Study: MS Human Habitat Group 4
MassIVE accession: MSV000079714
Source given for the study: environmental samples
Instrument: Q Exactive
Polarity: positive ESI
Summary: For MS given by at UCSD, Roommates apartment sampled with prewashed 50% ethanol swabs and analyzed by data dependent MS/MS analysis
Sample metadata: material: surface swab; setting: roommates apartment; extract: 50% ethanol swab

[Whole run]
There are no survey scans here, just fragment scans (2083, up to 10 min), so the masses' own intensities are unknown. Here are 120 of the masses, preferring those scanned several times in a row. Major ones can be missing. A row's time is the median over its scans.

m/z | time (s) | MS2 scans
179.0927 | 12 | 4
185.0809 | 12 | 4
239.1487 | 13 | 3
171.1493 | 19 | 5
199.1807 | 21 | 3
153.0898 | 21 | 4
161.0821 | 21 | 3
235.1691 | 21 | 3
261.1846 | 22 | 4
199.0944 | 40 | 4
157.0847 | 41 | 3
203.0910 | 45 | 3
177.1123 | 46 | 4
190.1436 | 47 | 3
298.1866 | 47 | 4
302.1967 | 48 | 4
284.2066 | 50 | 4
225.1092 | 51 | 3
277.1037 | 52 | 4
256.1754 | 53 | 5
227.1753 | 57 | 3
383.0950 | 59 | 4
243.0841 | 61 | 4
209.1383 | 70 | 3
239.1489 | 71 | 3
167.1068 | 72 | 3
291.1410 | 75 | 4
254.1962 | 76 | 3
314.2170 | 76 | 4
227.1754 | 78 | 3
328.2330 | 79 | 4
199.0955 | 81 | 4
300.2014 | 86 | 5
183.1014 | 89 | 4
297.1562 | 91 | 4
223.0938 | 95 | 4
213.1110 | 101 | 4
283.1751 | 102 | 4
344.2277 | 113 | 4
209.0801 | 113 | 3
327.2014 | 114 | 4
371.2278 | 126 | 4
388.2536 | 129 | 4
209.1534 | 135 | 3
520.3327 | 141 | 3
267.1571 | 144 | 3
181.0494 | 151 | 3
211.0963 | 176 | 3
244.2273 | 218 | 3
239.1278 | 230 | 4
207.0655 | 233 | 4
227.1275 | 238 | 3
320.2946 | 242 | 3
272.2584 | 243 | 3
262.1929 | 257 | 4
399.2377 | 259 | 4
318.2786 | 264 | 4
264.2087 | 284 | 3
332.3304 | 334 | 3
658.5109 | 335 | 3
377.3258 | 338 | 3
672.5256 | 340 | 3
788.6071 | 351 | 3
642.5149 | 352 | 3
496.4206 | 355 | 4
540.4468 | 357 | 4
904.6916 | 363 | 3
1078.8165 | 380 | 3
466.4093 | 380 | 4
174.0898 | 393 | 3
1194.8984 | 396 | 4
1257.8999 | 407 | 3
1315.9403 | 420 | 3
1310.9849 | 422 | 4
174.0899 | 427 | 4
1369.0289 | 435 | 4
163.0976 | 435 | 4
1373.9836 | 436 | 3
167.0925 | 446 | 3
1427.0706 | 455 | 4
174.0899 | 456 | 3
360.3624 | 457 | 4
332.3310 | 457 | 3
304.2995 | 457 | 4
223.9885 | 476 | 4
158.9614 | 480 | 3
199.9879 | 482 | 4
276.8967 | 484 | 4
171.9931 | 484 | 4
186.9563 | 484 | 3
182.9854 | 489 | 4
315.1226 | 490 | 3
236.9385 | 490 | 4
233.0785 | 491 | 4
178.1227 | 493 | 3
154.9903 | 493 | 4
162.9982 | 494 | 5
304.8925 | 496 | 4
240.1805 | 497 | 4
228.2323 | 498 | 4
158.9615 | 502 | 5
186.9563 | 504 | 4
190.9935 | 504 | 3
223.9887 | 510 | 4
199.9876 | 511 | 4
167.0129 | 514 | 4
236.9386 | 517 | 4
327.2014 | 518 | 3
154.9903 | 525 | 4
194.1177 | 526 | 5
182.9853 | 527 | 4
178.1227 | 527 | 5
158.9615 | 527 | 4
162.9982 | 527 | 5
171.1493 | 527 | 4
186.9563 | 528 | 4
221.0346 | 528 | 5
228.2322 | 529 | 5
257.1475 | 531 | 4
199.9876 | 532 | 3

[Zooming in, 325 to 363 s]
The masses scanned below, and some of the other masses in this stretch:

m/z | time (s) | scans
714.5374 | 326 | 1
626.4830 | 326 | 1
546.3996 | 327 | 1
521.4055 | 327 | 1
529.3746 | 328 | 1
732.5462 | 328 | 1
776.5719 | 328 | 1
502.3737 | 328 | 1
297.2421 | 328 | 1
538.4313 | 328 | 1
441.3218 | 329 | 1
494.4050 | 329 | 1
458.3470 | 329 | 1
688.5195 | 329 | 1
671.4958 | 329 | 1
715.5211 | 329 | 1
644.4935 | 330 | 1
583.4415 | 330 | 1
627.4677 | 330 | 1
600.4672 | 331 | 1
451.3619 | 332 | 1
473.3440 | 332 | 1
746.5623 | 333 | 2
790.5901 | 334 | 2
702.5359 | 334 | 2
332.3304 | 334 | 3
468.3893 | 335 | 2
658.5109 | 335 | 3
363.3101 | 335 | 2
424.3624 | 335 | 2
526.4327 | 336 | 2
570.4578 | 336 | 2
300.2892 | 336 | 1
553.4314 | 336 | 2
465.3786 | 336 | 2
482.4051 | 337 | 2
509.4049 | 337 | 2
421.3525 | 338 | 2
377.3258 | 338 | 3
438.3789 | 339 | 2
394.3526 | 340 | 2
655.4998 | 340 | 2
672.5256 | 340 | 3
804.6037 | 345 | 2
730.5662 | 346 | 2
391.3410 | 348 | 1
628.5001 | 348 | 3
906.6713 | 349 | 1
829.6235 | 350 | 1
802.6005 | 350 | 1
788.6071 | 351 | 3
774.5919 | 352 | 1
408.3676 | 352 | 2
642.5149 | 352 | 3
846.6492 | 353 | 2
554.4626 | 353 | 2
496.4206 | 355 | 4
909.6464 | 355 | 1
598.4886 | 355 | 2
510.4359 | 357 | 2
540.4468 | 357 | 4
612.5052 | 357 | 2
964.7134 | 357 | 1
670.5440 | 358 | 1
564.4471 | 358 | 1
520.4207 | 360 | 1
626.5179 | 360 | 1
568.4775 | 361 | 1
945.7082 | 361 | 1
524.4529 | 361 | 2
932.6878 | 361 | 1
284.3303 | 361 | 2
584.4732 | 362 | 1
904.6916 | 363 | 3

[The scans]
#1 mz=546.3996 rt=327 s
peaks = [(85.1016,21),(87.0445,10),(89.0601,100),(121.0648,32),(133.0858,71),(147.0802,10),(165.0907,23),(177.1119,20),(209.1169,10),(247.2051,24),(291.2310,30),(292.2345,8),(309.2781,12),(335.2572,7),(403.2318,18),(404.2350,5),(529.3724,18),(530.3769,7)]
[M+NH4]+ of C29H52O8; a weak lead is CCCCCCCCCc1ccc(OCCOCCOCCOCCOCCOCCOCCO)cc1 or something close to it. Class: Benzene and substituted derivatives.
Fragment ions: m/z 85.1016 C6H13+; m/z 87.0445 C4H7O2+; m/z 121.0648 C8H9O+; m/z 147.0802 C10H11O+; m/z 165.0907 C10H13O2+; m/z 209.1169 C12H17O3+; m/z 247.2051 C17H27O+; m/z 291.2310 C19H31O2+; m/z 309.2781 C20H37O2+; m/z 403.2318 C20H35O8+; m/z 529.3724 C29H53O8+
Ranked candidates for C29H52O8 [M+NH4]+: CCCCCCCCCc1ccc(OCCOCCOCCOCCOCCOCCOCCO)cc1 (22%); CCCCCCC(C)(C)c1ccc(OCCOCCOCCOCCOCCOCCOCCO)cc1 (18%); none of these (60%)

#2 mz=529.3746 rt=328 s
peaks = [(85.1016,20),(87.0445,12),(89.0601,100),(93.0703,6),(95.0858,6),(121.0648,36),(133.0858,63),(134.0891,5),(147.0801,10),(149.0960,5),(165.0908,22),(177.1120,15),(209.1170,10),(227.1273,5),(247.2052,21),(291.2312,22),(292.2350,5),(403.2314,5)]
Elutes with scan 1, and together they fit one molecule, C29H52O8, as [M+NH4]+ there and [M+H]+ here. So this ion is probably C29H53O8+.
Fragment ions: m/z 85.1016 C6H13+; m/z 87.0445 C4H7O2+; m/z 93.0703 C7H9+; m/z 95.0858 C7H11+; m/z 121.0648 C8H9O+; m/z 147.0801 C10H11O+; m/z 149.0960 C10H13O+; m/z 165.0908 C10H13O2+; m/z 209.1170 C12H17O3+; m/z 227.1273 C12H19O4+; m/z 247.2052 C17H27O+; m/z 291.2312 C19H31O2+; m/z 403.2314 C20H35O8+
Ranked candidates for C29H52O8 [M+H]+: CCCCCCCCCc1ccc(OCCOCCOCCOCCOCCOCCOCCO)cc1 (22%); CCCCCCC(C)(C)c1ccc(OCCOCCOCCOCCOCCOCCOCCO)cc1 (15%); none of these (63%)

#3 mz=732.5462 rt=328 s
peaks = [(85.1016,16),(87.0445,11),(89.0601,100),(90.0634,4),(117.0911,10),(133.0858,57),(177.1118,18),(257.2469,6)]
[M+NH4]+ of C36H74O13; a weak lead is CCCCCCCCCCCCOCCOCCOCCOCCOCCOCCOCCOCCOCCOCCOCCOCCO or something close to it. Class: Organooxygen compounds.
Fragment ions: m/z 85.1016 C6H13+; m/z 87.0445 C4H7O2+; m/z 89.0601 C4H9O2+; m/z 117.0911 C6H13O2+; m/z 177.1118 C8H17O4+; m/z 257.2469 C16H33O2+

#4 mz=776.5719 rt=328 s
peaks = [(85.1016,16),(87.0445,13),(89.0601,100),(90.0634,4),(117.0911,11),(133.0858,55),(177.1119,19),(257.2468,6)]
C38H82NO14+; most likely C38H78O14 as [M+NH4]+. No structure assigned. Class: Organooxygen compounds.
Fragment ions: m/z 85.1016 C6H13+; m/z 87.0445 C4H7O2+; m/z 89.0601 C4H9O2+; m/z 117.0911 C6H13O2+; m/z 177.1119 C8H17O4+; m/z 257.2468 C16H33O2+

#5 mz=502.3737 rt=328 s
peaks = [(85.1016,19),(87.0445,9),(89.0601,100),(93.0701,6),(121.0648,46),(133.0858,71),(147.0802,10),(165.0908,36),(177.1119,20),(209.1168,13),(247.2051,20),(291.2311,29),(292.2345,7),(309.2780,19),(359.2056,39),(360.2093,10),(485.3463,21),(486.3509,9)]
C27H52NO7+; most likely C27H48O7 as [M+NH4]+. No structure assigned. Class: Benzene and substituted derivatives.
Fragment ions: m/z 85.1016 C6H13+; m/z 87.0445 C4H7O2+; m/z 93.0701 C7H9+; m/z 121.0648 C8H9O+; m/z 147.0802 C10H11O+; m/z 165.0908 C10H13O2+; m/z 209.1168 C12H17O3+; m/z 247.2051 C17H27O+; m/z 309.2780 C20H37O2+; m/z 359.2056 C18H31O7+; m/z 485.3463 C27H49O7+
Ranked candidates for C27H48O7 [M+NH4]+: CCCCCCC(C)(C)c1ccc(OCCOCCOCCOCCOCCOCCO)cc1 (21%); CCCCCCCCCc1ccc(OCCOCCOCCOCCOCCOCCO)cc1 (14%); none of these (65%)

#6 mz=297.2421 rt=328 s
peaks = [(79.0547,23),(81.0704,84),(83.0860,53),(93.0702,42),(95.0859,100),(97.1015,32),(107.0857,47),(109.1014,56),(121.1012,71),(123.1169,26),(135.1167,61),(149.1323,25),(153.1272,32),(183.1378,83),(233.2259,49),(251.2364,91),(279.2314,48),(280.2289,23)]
Composition C18H33O3+; not identified further.
Fragment ions: m/z 79.0547 C6H7+; m/z 81.0704 C6H9+; m/z 83.0860 C6H11+; m/z 93.0702 C7H9+; m/z 95.0859 C7H11+; m/z 97.1015 C7H13+; m/z 107.0857 C8H11+; m/z 109.1014 C8H13+; m/z 121.1012 C9H13+; m/z 123.1169 C9H15+; m/z 135.1167 C10H15+; m/z 149.1323 C11H17+; m/z 153.1272 C10H17O+; m/z 183.1378 C11H19O2+; m/z 233.2259 C17H29+; m/z 251.2364 C17H31O+; m/z 279.2314 C18H31O2+

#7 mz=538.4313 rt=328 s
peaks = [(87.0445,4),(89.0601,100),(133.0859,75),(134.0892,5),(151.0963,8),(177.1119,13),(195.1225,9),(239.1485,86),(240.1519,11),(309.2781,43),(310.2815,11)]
C28H60NO8+; most likely C28H56O8 as [M+NH4]+. No structure assigned.
Fragment ions: m/z 87.0445 C4H7O2+; m/z 151.0963 C6H15O4+; m/z 195.1225 C8H19O5+; m/z 239.1485 C10H23O6+

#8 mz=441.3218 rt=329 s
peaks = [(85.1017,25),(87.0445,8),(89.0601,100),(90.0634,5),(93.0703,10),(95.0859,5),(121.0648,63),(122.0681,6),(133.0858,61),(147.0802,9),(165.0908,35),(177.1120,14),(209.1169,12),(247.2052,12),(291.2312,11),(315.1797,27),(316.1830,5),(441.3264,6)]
C25H45O6+; most likely C25H44O6 as [M+H]+. No structure assigned. Class: Benzene and substituted derivatives.
Fragment ions: m/z 85.1017 C6H13+; m/z 87.0445 C4H7O2+; m/z 93.0703 C7H9+; m/z 95.0859 C7H11+; m/z 121.0648 C8H9O+; m/z 147.0802 C10H11O+; m/z 165.0908 C10H13O2+; m/z 209.1169 C12H17O3+; m/z 247.2052 C17H27O+; m/z 291.2312 C19H31O2+; m/z 315.1797 C16H27O6+
Ranked candidates for C25H44O6 [M+H]+: CCCCCCC(C)(C)c1ccc(OCCOCCOCCOCCOCCO)cc1 (23%); CCCCCCCCCc1ccc(OCCOCCOCCOCCOCCO)cc1 (22%); none of these (55%)

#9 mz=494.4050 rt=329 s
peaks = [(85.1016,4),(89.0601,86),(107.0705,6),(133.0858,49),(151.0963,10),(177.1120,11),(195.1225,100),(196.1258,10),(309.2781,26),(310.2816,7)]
C26H56NO7+; most likely C26H52O7 as [M+NH4]+. No structure assigned.
Fragment ions: m/z 85.1016 C6H13+; m/z 107.0705 C4H11O3+; m/z 151.0963 C6H15O4+; m/z 195.1225 C8H19O5+
Ranked candidates for C26H52O7 [M+NH4]+: CCCCCCC(O)CCCCCCCCCCC(=O)OCCOCCOCCOCCO (in silico) (9%); CCCCCCCCCCCCCCCCC(O)C(=O)OCCOCCOCCOCCO (in silico) (3%); none of these (88%)

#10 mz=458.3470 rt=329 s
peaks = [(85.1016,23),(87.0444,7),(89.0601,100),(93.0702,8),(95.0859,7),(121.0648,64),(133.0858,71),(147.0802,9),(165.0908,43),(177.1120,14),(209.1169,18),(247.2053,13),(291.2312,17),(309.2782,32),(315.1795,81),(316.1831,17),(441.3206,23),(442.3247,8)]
Appears at about the same time as scan 8, and together they fit one molecule, C25H44O6, as [M+H]+ there and [M+NH4]+ here. The ion is then C25H48NO6+.
Fragment ions: m/z 85.1016 C6H13+; m/z 87.0444 C4H7O2+; m/z 93.0702 C7H9+; m/z 95.0859 C7H11+; m/z 121.0648 C8H9O+; m/z 147.0802 C10H11O+; m/z 165.0908 C10H13O2+; m/z 209.1169 C12H17O3+; m/z 247.2053 C17H27O+; m/z 309.2782 C20H37O2+; m/z 315.1795 C16H27O6+; m/z 441.3206 C25H45O6+
Ranked candidates for C25H44O6 [M+NH4]+: CCCCCCC(C)(C)c1ccc(OCCOCCOCCOCCOCCO)cc1 (28%); CCCCCCCCCc1ccc(OCCOCCOCCOCCOCCO)cc1 (14%); none of these (58%)

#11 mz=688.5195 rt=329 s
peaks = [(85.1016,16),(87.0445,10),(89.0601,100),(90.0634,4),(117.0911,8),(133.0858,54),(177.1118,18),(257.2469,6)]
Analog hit: Polidocanol | CCCCCCCCCCCCOCCOCCOCCOCCOCCOCCOCCOCCOCCO | [M+NH4]+ | delta +88.0524 | +C4H8O2. Ion C34H74NO12+, neutral C34H70O12. The formula is firmer than the structure.
Fragment ions: m/z 85.1016 C6H13+; m/z 87.0445 C4H7O2+; m/z 89.0601 C4H9O2+; m/z 117.0911 C6H13O2+; m/z 177.1118 C8H17O4+; m/z 257.2469 C16H33O2+

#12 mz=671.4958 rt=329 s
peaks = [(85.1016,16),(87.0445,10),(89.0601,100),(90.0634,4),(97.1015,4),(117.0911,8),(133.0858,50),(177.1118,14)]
Ion formula probably C34H71O12+. Class: Organooxygen compounds.
Fragment ions: m/z 85.1016 C6H13+; m/z 87.0445 C4H7O2+; m/z 89.0601 C4H9O2+; m/z 97.1015 C7H13+; m/z 117.0911 C6H13O2+; m/z 177.1118 C8H17O4+

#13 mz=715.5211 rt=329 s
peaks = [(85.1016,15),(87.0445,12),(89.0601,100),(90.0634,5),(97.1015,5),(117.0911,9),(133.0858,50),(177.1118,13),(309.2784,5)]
Comes out with scan 3, and the two masses fit one molecule, C36H74O13, as [M+NH4]+ there and [M+H]+ here. So this ion is probably C36H75O13+.
Fragment ions: m/z 85.1016 C6H13+; m/z 87.0445 C4H7O2+; m/z 89.0601 C4H9O2+; m/z 97.1015 C7H13+; m/z 117.0911 C6H13O2+; m/z 177.1118 C8H17O4+; m/z 309.2784 C20H37O2+

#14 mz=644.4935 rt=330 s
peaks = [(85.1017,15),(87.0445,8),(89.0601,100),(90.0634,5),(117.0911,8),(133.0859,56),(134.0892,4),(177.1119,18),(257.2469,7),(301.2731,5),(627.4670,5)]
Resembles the [M+NH4]+ spectrum of Polidocanol (CCCCCCCCCCCCOCCOCCOCCOCCOCCOCCOCCOCCOCCO, m/z 600.4681); the precursor differs by +C2H4O. Formula C32H66O11, [M+NH4]+. The formula is firmer than the structure.
Fragment ions: m/z 85.1017 C6H13+; m/z 87.0445 C4H7O2+; m/z 89.0601 C4H9O2+; m/z 117.0911 C6H13O2+; m/z 177.1119 C8H17O4+; m/z 257.2469 C16H33O2+; m/z 301.2731 C18H37O3+; m/z 627.4670 C32H67O11+

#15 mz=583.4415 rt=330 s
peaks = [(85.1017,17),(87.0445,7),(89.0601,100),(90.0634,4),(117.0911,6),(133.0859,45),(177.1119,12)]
Likely Polidocanol, CCCCCCCCCCCCOCCOCCOCCOCCOCCOCCOCCOCCOCCO or a close isomer (C30H62O10, [M+H]+). Class: Organooxygen compounds.
Fragment ions: m/z 85.1017 C6H13+; m/z 87.0445 C4H7O2+; m/z 89.0601 C4H9O2+; m/z 117.0911 C6H13O2+; m/z 177.1119 C8H17O4+

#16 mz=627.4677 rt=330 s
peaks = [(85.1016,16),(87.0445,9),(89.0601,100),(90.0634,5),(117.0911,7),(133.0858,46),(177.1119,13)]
Elutes with scan 14, and together they fit one molecule, C32H66O11, as [M+NH4]+ there and [M+H]+ here. [M+H]+ of C32H66O11; a weak lead is CCCCCCCCCCCCOCCOCCOCCOCCOCCOCCOCCOCCOCCOCCO or something close to it.
Fragment ions: m/z 85.1016 C6H13+; m/z 87.0445 C4H7O2+; m/z 89.0601 C4H9O2+; m/z 117.0911 C6H13O2+; m/z 177.1119 C8H17O4+

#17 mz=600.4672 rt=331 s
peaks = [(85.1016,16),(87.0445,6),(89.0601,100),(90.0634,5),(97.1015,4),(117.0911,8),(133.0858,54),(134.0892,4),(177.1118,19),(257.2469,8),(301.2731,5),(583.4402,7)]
Elutes with scan 15, and the two masses fit one molecule, C30H62O10, as [M+H]+ there and [M+NH4]+ here. The ion is then C30H66NO10+.
Fragment ions: m/z 85.1016 C6H13+; m/z 87.0445 C4H7O2+; m/z 89.0601 C4H9O2+; m/z 97.1015 C7H13+; m/z 117.0911 C6H13O2+; m/z 177.1118 C8H17O4+; m/z 257.2469 C16H33O2+; m/z 301.2731 C18H37O3+; m/z 583.4402 C30H63O10+
Ranked candidates for C30H62O10 [M+NH4]+: CCCCCCCCCCOCC(C)OCC(C)OCCOCCOCCOCCOCCOCCOCCO (51%); Polidocanol, CCCCCCCCCCCCOCCOCCOCCOCCOCCOCCOCCOCCOCCO (3%); none of these (46%)

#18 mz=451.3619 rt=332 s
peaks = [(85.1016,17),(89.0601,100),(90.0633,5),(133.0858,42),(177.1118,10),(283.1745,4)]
Composition C24H51O7+; not identified further. Class: Organooxygen compounds.
Fragment ions: m/z 85.1016 C6H13+; m/z 283.1745 C12H27O7+

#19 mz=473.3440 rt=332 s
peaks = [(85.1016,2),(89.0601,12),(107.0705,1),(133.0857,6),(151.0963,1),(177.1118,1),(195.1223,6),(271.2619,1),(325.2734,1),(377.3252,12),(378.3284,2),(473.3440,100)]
[M+Na]+ of C24H50O7; a weak lead is Hexaethylene glycol monododecyl ether, CCCCCCCCCCCCOCCOCCOCCOCCOCCOCCO or something close to it. Class: Organooxygen compounds. Another ion of the same compound would help confirm this.
Fragment ions: m/z 85.1016 C6H13+; m/z 107.0705 C4H11O3+; m/z 151.0963 C6H15O4+; m/z 195.1223 C8H19O5+; m/z 271.2619 C17H35O2+; m/z 377.3252 C21H45O5+; m/z 473.3440 C24H50NaO7+ precursor

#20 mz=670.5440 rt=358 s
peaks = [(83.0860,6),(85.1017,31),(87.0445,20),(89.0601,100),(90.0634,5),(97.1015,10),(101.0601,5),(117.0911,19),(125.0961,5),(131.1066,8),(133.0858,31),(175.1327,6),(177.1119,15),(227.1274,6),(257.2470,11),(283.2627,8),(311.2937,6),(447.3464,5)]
C35H76NO10+; most likely C35H72O10 as [M+NH4]+. No structure assigned. Class: Organooxygen compounds.
Fragment ions: m/z 83.0860 C6H11+; m/z 85.1017 C6H13+; m/z 87.0445 C4H7O2+; m/z 97.1015 C7H13+; m/z 101.0601 C5H9O2+; m/z 117.0911 C6H13O2+; m/z 125.0961 C8H13O+; m/z 131.1066 C7H15O2+; m/z 175.1327 C9H19O3+; m/z 227.1274 C12H19O4+; m/z 257.2470 C16H33O2+; m/z 283.2627 C18H35O2+; m/z 311.2937 C20H39O2+
Ranked candidates for C35H72O10 [M+NH4]+: CCCCCCCCCCCCCCCCCOCCOCCOCCOCCOCCOCCOCCOCCOCCO (43%); CCCCCCCCCCCCCCCOCCOCCOCCOCCOCCOCCOCCOCCOCCOCC (5%); none of these (52%)

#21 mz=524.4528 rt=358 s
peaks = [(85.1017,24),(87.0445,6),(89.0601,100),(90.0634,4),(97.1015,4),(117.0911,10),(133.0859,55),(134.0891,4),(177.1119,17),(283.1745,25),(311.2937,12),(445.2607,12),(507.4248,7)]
[M+NH4]+ of C28H58O7; a weak lead is CCCCCCCCCCCCCCCCOCCOCCOCCOCCOCCOCCO or something close to it. Class: Organooxygen compounds.
Fragment ions: m/z 85.1017 C6H13+; m/z 87.0445 C4H7O2+; m/z 97.1015 C7H13+; m/z 117.0911 C6H13O2+; m/z 283.1745 C12H27O7+; m/z 507.4248 C28H59O7+

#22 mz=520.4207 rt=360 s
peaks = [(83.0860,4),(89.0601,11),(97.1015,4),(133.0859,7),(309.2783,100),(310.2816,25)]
C28H58NO7+; most likely C28H54O7 as [M+NH4]+. No structure assigned. Some main peaks are unassigned, so the spectrum may be mixed.

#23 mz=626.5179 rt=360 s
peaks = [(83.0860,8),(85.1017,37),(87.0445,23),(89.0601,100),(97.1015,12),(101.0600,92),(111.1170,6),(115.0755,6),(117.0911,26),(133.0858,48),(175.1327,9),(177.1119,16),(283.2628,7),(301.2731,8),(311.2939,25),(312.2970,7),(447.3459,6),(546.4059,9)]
C33H72NO9+; most likely C33H68O9 as [M+NH4]+. No structure assigned. Class: Organooxygen compounds. A better scan would help confirm this.
Fragment ions: m/z 83.0860 C6H11+; m/z 85.1017 C6H13+; m/z 87.0445 C4H7O2+; m/z 97.1015 C7H13+; m/z 101.0600 C5H9O2+; m/z 111.1170 C8H15+; m/z 115.0755 C6H11O2+; m/z 117.0911 C6H13O2+; m/z 175.1327 C9H19O3+; m/z 283.2628 C18H35O2+; m/z 301.2731 C18H37O3+; m/z 311.2939 C20H39O2+

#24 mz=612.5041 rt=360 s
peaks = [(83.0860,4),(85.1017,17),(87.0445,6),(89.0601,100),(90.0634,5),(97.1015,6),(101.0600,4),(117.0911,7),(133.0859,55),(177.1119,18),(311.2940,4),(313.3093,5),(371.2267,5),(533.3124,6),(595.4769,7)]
C32H70NO9+; most likely C32H66O9 as [M+NH4]+. No structure assigned. Class: Organooxygen compounds.
Fragment ions: m/z 83.0860 C6H11+; m/z 85.1017 C6H13+; m/z 87.0445 C4H7O2+; m/z 97.1015 C7H13+; m/z 101.0600 C5H9O2+; m/z 117.0911 C6H13O2+; m/z 311.2940 C20H39O2+; m/z 313.3093 C20H41O2+; m/z 371.2267 C16H35O9+; m/z 595.4769 C32H67O9+
Ranked candidates for C32H66O9 [M+NH4]+: CCCCCCCCCCCCCCCCOCCOCCOCCOCCOCCOCCOCCOCCO (53%); none of these (47%)

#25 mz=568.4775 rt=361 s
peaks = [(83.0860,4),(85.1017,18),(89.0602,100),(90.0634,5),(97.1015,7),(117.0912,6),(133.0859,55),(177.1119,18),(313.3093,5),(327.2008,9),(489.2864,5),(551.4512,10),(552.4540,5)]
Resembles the [M+NH4]+ spectrum of Polidocanol (CCCCCCCCCCCCOCCOCCOCCOCCOCCOCCOCCOCCOCCO, m/z 600.4681); the precursor differs by -O2. So [M+NH4]+ of C30H62O8. The formula is firmer than the structure.
Fragment ions: m/z 83.0860 C6H11+; m/z 85.1017 C6H13+; m/z 97.1015 C7H13+; m/z 117.0912 C6H13O2+; m/z 327.2008 C14H31O8+; m/z 551.4512 C30H63O8+

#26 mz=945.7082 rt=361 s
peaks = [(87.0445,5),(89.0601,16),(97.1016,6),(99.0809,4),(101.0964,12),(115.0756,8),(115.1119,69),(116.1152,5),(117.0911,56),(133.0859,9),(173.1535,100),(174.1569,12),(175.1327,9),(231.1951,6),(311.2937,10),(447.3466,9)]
Ion formula probably C49H101O16+. Another ion of the same compound would help confirm this.
Fragment ions: m/z 87.0445 C4H7O2+; m/z 89.0601 C4H9O2+; m/z 97.1016 C7H13+; m/z 99.0809 C6H11O+; m/z 101.0964 C6H13O+; m/z 115.0756 C6H11O2+; m/z 115.1119 C7H15O+; m/z 117.0911 C6H13O2+; m/z 173.1535 C10H21O2+; m/z 175.1327 C9H19O3+; m/z 231.1951 C13H27O3+; m/z 311.2937 C20H39O2+; m/z 447.3466 C28H47O4+

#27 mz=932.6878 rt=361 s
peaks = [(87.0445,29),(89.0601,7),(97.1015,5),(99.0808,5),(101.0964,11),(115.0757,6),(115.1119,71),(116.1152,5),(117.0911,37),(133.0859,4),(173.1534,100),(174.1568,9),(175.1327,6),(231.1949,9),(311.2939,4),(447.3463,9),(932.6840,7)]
Ion formula probably C47H98NO16+. Another ion of the same compound would help confirm this.
Fragment ions: m/z 87.0445 C4H7O2+; m/z 89.0601 C4H9O2+; m/z 97.1015 C7H13+; m/z 99.0808 C6H11O+; m/z 101.0964 C6H13O+; m/z 115.0757 C6H11O2+; m/z 115.1119 C7H15O+; m/z 117.0911 C6H13O2+; m/z 173.1534 C10H21O2+; m/z 175.1327 C9H19O3+; m/z 231.1949 C13H27O3+; m/z 311.2939 C20H39O2+; m/z 447.3463 C28H47O4+; m/z 932.6840 C47H98NO16+ precursor

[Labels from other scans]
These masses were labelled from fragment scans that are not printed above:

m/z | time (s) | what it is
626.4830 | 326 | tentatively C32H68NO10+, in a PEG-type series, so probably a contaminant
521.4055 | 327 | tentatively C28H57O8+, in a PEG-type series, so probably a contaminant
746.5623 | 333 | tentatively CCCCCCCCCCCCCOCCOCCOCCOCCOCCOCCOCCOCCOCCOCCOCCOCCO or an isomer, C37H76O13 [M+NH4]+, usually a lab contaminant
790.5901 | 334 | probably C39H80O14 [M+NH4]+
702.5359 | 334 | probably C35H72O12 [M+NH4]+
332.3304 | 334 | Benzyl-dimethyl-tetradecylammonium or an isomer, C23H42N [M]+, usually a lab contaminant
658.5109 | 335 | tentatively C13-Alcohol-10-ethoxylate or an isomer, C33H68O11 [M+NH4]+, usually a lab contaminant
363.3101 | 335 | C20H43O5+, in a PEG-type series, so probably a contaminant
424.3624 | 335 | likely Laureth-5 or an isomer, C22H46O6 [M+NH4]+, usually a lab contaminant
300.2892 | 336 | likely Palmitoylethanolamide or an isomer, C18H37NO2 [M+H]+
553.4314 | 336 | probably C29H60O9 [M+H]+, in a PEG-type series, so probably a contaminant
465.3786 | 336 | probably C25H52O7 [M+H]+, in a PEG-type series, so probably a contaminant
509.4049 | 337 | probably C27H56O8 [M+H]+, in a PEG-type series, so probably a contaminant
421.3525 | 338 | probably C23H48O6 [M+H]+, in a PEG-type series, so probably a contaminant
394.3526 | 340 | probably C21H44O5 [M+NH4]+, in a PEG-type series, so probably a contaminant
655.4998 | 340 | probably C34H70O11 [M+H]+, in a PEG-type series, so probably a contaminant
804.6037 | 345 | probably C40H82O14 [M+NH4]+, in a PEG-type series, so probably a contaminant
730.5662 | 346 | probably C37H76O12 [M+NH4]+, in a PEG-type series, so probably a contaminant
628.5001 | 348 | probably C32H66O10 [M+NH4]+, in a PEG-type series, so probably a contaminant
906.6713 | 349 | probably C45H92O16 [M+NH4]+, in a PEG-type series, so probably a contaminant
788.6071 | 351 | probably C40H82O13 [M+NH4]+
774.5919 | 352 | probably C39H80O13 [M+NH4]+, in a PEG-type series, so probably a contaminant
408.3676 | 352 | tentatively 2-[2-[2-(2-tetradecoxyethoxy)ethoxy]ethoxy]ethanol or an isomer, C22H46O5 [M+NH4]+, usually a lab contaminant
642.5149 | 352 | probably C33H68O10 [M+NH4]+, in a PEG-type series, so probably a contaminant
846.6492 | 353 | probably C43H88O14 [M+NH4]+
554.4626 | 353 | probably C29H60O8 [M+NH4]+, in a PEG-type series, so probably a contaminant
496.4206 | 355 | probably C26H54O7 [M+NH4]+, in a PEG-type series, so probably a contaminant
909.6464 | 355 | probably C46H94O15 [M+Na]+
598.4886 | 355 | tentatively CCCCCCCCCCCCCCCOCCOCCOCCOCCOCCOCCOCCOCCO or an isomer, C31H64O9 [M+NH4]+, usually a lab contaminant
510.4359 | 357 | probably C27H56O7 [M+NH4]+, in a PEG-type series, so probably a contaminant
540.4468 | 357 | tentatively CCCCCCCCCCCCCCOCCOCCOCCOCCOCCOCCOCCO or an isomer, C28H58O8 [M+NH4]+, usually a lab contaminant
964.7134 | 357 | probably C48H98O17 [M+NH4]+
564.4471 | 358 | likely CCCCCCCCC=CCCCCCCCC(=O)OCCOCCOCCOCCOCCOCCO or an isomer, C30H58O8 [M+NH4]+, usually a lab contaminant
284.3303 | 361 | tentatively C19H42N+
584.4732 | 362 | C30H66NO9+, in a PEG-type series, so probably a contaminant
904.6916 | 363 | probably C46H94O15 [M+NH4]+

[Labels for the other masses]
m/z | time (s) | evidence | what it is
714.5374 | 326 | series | probably an ethoxylated polymer, one of a series with steps of C2H4O
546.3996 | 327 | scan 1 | tentatively CCCCCCCCCc1ccc(OCCOCCOCCOCCOCCOCCOCCO)cc1 or an isomer, C29H52O8 [M+NH4]+, usually a lab contaminant
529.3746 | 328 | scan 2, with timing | probably [M+H]+ of the molecule that gives 546.3996 (tentatively CCCCCCCCCc1ccc(OCCOCCOCCOCCOCCOCCOCCO)cc1 or an isomer), usually a lab contaminant
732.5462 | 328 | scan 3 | tentatively CCCCCCCCCCCCOCCOCCOCCOCCOCCOCCOCCOCCOCCOCCOCCOCCO or an isomer, C36H74O13 [M+NH4]+, usually a lab contaminant
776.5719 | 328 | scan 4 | probably C38H78O14 [M+NH4]+, in a PEG-type series, so probably a contaminant
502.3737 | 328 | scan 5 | probably C27H48O7 [M+NH4]+
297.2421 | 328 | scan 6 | C18H33O3+
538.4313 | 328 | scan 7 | probably C28H56O8 [M+NH4]+, in a PEG-type series, so probably a contaminant
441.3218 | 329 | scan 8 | probably C25H44O6 [M+H]+
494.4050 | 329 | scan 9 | probably C26H52O7 [M+NH4]+, in a PEG-type series, so probably a contaminant
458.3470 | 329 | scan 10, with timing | probably [M+NH4]+ of the molecule that gives 441.3218 (C25H44O6)
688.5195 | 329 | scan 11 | probably C34H70O12 [M+NH4]+, in a PEG-type series, so probably a contaminant
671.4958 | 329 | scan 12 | tentatively C34H71O12+, in a PEG-type series, so probably a contaminant
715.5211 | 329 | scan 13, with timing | probably [M+H]+ of the molecule that gives 732.5462 (C36H74O13), usually a lab contaminant
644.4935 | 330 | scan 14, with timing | probably [M+NH4]+ of the molecule that gives 627.4677 (tentatively CCCCCCCCCCCCOCCOCCOCCOCCOCCOCCOCCOCCOCCOCCO or an isomer), usually a lab contaminant
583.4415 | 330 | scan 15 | likely Polidocanol or an isomer, C30H62O10 [M+H]+, usually a lab contaminant
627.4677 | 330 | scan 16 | tentatively CCCCCCCCCCCCOCCOCCOCCOCCOCCOCCOCCOCCOCCOCCO or an isomer, C32H66O11 [M+H]+, usually a lab contaminant
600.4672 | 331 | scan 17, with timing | probably [M+NH4]+ of the molecule that gives 583.4415 (likely Polidocanol or an isomer), usually a lab contaminant
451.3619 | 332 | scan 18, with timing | probably [M+H]+ of the molecule that gives 473.3440 (tentatively Hexaethylene glycol monododecyl ether or an isomer), usually a lab contaminant
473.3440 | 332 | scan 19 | tentatively Hexaethylene glycol monododecyl ether or an isomer, C24H50O7 [M+Na]+, usually a lab contaminant
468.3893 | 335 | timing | probably [M+NH4]+ of the molecule that gives 473.3440 (tentatively Hexaethylene glycol monododecyl ether or an isomer), usually a lab contaminant
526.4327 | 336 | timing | probably [M+NH4]+ of the molecule that gives 509.4049 (C27H56O8), in a PEG-type series, so probably a contaminant
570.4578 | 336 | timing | probably [M+NH4]+ of the molecule that gives 553.4314 (C29H60O9), in a PEG-type series, so probably a contaminant
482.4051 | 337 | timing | probably [M+NH4]+ of the molecule that gives 465.3786 (C25H52O7), in a PEG-type series, so probably a contaminant
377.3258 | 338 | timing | probably [M+H]+ of the molecule that gives 394.3526 (C21H44O5), in a PEG-type series, so probably a contaminant
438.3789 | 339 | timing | probably [M+NH4]+ of the molecule that gives 421.3525 (C23H48O6), in a PEG-type series, so probably a contaminant
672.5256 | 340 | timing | probably [M+NH4]+ of the molecule that gives 655.4998 (C34H70O11), in a PEG-type series, so probably a contaminant
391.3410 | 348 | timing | probably [M+H]+ of the molecule that gives 408.3676 (C22H46O5), usually a lab contaminant
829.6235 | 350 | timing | probably [M+H]+ of the molecule that gives 846.6492 (C43H88O14)
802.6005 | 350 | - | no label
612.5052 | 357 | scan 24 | probably C32H66O9 [M+NH4]+
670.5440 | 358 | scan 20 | probably C35H72O10 [M+NH4]+
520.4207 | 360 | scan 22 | probably C28H54O7 [M+NH4]+ (the spectrum may be mixed)
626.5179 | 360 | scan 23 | probably C33H68O9 [M+NH4]+
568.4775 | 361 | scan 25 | probably C30H62O8 [M+NH4]+
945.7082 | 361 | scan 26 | tentatively C49H101O16+
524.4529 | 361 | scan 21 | tentatively CCCCCCCCCCCCCCCCOCCOCCOCCOCCOCCOCCO or an isomer, C28H58O7 [M+NH4]+, usually a lab contaminant
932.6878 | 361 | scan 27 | tentatively C47H98NO16+

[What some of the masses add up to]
- At 327 s, 2 masses probably come from one molecule, tentatively CCCCCCCCCc1ccc(OCCOCCOCCOCCOCCOCCOCCO)cc1 or an isomer (C29H52O8), usually a lab contaminant: 546.3996 [M+NH4]+ and 529.3746 [M+H]+.
- At 328 s, 2 masses probably come from one molecule, tentatively CCCCCCCCCCCCOCCOCCOCCOCCOCCOCCOCCOCCOCCOCCOCCOCCO or an isomer (C36H74O13), usually a lab contaminant: 732.5462 [M+NH4]+ and 715.5211 [M+H]+.
- At 329 s, 2 masses probably come from one molecule, C25H44O6: 441.3218 [M+H]+ and 458.3470 [M+NH4]+.
- At 330 s, 2 masses probably come from one molecule, likely Polidocanol or an isomer (C30H62O10), usually a lab contaminant: 583.4415 [M+H]+ and 600.4672 [M+NH4]+.
- At 330 s, 2 masses probably come from one molecule, tentatively CCCCCCCCCCCCOCCOCCOCCOCCOCCOCCOCCOCCOCCOCCO or an isomer (C32H66O11), usually a lab contaminant: 627.4677 [M+H]+ and 644.4935 [M+NH4]+.
- At 332 s, 3 masses probably come from one molecule, tentatively Hexaethylene glycol monododecyl ether or an isomer (C24H50O7), usually a lab contaminant: 473.3440 [M+Na]+, 451.3619 [M+H]+ and 468.3893 [M+NH4]+.
- At 336 s, 2 masses probably come from one molecule, C29H60O9, in a PEG-type series, so probably a contaminant: 553.4314 [M+H]+ and 570.4578 [M+NH4]+.
- At 336 s, 2 masses probably come from one molecule, C25H52O7, in a PEG-type series, so probably a contaminant: 465.3786 [M+H]+ and 482.4051 [M+NH4]+.
- At 337 s, 2 masses probably come from one molecule, C27H56O8, in a PEG-type series, so probably a contaminant: 509.4049 [M+H]+ and 526.4327 [M+NH4]+.
- At 338 s, 2 masses probably come from one molecule, C23H48O6, in a PEG-type series, so probably a contaminant: 421.3525 [M+H]+ and 438.3789 [M+NH4]+.
- At 340 s, 2 masses probably come from one molecule, C21H44O5, in a PEG-type series, so probably a contaminant: 394.3526 [M+NH4]+ and 377.3258 [M+H]+.
- At 340 s, 2 masses probably come from one molecule, C34H70O11, in a PEG-type series, so probably a contaminant: 655.4998 [M+H]+ and 672.5256 [M+NH4]+.
- At 352 s, 2 masses probably come from one molecule, tentatively 2-[2-[2-(2-tetradecoxyethoxy)ethoxy]ethoxy]ethanol or an isomer (C22H46O5), usually a lab contaminant: 408.3676 [M+NH4]+ and 391.3410 [M+H]+.
- At 353 s, 2 masses probably come from one molecule, C43H88O14: 846.6492 [M+NH4]+ and 829.6235 [M+H]+.